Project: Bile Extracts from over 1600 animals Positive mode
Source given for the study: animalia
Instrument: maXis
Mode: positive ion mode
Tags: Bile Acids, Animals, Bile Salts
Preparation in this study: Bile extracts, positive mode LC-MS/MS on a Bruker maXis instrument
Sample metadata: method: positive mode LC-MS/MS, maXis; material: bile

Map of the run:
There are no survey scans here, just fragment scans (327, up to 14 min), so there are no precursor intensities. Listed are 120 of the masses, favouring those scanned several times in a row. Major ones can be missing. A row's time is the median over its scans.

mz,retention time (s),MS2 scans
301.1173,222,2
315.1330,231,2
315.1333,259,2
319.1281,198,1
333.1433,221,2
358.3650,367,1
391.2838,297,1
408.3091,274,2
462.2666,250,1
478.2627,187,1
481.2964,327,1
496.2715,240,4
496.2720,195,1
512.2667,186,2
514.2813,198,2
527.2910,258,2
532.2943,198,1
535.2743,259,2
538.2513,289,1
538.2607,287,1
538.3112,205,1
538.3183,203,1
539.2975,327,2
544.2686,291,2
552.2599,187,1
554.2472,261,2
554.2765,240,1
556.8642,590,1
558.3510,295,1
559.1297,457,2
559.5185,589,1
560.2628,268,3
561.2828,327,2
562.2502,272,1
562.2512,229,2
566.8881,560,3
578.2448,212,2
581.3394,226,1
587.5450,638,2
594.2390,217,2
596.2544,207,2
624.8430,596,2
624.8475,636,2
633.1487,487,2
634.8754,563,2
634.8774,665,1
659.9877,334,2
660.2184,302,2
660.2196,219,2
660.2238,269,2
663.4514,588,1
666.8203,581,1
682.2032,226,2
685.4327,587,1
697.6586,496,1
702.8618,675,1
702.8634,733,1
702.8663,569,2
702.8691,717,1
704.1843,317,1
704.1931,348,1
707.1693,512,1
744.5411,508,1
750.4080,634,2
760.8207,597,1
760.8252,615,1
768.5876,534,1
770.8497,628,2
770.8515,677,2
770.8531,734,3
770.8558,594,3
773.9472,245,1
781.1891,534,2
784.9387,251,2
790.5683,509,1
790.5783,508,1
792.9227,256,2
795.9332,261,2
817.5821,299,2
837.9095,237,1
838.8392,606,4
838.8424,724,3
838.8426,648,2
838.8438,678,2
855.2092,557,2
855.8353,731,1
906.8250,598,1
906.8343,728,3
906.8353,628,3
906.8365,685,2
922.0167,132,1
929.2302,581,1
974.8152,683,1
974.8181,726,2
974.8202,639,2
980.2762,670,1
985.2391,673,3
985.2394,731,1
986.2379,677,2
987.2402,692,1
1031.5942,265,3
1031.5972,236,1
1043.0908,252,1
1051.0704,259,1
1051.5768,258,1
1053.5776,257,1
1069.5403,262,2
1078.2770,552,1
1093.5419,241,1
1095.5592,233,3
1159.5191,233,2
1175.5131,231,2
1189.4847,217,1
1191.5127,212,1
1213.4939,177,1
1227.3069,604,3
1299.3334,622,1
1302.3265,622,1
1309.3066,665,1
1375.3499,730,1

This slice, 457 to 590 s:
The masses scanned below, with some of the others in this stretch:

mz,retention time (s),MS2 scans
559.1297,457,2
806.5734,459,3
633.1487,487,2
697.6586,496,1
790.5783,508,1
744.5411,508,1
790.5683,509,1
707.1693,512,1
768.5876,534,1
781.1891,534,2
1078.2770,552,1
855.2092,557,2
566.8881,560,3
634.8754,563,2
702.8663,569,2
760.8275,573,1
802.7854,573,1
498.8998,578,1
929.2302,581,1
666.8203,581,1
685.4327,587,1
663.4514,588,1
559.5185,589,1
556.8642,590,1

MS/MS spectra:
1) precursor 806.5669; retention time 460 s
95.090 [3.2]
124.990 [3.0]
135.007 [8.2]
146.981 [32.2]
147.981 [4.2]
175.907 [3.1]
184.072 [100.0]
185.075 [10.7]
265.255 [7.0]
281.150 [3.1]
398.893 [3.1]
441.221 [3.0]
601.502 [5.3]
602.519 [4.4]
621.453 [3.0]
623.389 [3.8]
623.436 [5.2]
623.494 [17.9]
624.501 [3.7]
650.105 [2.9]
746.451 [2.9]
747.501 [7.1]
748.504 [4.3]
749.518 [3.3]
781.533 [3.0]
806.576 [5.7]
Ion C46H81NO8P+, likely [M+H]+ of C46H80NO8P; structure open. (p = 0.91).
Fragment ions: 806.576 C46H81NO8P+ (precursor) | 747.501 C43H72O8P+ | 602.519 C38H68NO4+ | 265.255 C18H33O+ | 184.072 C5H15NO4P+ | 147.981 C3H3NO4P+

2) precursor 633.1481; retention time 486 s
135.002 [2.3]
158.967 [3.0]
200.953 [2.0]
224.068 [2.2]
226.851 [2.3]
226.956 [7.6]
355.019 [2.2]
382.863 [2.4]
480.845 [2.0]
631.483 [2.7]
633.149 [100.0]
Likely siloxane background ion. A better scan would help confirm this. (p = 0.93)

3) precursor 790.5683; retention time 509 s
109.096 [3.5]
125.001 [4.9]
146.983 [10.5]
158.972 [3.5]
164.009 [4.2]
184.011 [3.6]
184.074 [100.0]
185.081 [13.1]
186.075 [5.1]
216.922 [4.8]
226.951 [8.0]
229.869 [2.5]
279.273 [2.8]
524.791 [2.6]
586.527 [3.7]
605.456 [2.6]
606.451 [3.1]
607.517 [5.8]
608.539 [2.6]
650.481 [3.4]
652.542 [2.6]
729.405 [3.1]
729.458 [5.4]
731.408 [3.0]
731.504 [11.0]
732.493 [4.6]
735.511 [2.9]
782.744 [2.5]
Tentative composition C46H81NO7P+. (p = 0.66).
Fragment ions: 732.493 C42H71NO7P+ | 731.504 C43H72O7P+ | 186.075 C8H12NO4+ | 185.081 C9H13O4+ | 164.009 C4H7NO4P+ | 146.983 C4H4O4P+ | 125.001 C2H6O4P+

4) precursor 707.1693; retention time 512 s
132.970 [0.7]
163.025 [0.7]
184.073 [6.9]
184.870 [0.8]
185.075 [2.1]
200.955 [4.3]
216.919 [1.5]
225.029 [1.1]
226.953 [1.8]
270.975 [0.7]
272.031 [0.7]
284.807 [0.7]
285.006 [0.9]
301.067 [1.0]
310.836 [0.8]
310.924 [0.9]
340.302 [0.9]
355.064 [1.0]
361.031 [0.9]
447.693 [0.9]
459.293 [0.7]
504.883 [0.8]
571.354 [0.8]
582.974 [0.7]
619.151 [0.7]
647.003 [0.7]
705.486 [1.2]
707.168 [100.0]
Likely siloxane background ion. A better scan would help confirm this. (p = 0.93)

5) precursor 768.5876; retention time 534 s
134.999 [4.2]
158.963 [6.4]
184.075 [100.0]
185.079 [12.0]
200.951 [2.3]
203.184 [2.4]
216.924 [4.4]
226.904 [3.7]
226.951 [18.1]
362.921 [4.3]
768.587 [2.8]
Lipid: PC O-36:4 (C44H82NO7P, [M+H]+).

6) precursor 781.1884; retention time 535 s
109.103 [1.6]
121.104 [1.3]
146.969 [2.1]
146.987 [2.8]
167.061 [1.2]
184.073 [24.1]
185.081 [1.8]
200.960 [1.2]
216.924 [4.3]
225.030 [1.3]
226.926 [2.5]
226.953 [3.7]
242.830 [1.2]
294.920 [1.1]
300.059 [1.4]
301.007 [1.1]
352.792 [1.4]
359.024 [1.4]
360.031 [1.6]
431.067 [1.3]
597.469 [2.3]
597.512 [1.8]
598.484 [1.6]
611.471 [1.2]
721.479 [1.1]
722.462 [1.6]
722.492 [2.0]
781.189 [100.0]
Likely siloxane background ion. A better scan would help confirm this. (p = 0.93)

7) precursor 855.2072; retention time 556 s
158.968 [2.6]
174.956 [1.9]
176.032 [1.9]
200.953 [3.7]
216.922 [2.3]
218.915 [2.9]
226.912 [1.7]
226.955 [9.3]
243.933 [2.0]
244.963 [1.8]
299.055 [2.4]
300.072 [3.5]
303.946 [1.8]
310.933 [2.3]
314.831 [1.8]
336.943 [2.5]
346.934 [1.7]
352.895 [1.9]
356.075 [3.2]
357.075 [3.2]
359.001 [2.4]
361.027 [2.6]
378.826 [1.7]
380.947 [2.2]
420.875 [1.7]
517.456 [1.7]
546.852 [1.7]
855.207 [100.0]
Tentative composition C42H40NaO18+. A better scan would help confirm this.

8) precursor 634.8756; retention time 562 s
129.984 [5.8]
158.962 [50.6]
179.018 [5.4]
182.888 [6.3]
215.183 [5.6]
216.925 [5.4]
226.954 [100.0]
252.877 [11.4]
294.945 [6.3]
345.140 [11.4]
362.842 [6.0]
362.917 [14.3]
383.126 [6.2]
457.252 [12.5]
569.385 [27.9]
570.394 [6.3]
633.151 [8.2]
Likely salt cluster ion. A better scan would help confirm this. (p = 0.77)

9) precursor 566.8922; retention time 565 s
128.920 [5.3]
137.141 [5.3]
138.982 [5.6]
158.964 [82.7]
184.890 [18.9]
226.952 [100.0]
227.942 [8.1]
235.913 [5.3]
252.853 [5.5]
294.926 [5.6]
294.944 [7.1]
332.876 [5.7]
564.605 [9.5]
Likely salt cluster ion. (p = 0.53)

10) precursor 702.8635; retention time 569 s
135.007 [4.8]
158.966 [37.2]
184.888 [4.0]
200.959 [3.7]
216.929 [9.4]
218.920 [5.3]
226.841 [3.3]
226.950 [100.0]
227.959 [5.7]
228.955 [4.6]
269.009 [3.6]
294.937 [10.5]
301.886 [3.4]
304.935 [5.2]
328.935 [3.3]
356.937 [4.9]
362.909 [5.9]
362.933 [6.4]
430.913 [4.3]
Likely salt cluster ion. A better scan would help confirm this. (p = 0.53)

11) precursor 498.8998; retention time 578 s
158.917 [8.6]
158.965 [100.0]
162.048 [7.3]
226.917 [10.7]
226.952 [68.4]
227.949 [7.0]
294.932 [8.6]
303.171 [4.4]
Likely salt cluster ion. (p = 0.80)

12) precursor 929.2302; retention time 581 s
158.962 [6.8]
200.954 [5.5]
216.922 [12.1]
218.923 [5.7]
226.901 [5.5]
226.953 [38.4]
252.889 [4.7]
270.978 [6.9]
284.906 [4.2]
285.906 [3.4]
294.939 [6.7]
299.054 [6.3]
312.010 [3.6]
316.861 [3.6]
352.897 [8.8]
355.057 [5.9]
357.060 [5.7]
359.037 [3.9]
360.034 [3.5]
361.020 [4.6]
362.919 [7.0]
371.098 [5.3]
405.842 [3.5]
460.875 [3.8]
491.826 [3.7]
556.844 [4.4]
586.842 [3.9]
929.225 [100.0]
Likely siloxane background ion. A better scan would help confirm this. (p = 0.93)

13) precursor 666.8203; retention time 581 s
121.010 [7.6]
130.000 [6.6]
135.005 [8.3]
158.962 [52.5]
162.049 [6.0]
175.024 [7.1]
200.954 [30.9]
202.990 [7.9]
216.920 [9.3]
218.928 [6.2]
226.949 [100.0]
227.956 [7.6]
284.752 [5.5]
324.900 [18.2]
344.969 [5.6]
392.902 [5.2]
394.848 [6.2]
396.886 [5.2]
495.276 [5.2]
Likely inorganic or metal-containing ion. (p = 0.80)

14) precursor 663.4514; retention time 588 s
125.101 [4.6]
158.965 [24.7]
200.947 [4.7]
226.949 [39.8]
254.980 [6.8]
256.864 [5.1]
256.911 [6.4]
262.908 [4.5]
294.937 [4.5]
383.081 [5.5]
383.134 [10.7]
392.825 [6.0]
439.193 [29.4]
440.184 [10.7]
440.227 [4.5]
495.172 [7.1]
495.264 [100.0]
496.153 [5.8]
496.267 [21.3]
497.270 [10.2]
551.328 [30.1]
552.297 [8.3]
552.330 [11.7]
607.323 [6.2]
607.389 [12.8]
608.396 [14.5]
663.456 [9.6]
Composition C42H64O4P+; not identified further. A better scan would help confirm this. Some main peaks are unassigned, so the spectrum may be mixed.

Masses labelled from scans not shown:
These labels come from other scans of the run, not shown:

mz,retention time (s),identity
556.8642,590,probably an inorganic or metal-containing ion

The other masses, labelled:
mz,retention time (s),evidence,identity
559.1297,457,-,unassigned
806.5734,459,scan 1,probably C46H80NO8P [M+H]+
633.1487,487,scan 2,probably a siloxane background ion
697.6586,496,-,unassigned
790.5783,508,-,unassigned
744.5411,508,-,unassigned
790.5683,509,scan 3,tentatively C46H81NO7P+
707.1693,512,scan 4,probably a siloxane background ion
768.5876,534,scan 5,"PC O-36:4, C44H82NO7P [M+H]+"
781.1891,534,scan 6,probably a siloxane background ion
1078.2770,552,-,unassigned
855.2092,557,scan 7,tentatively C42H40NaO18+
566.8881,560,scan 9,probably a salt cluster ion
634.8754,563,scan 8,probably a salt cluster ion
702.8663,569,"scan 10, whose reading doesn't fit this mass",unassigned
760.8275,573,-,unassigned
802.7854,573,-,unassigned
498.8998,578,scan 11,probably a salt cluster ion
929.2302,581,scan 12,probably a siloxane background ion
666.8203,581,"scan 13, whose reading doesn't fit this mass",unassigned
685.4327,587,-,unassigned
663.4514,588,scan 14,probably C42H64O4P+ (the spectrum may be mixed)
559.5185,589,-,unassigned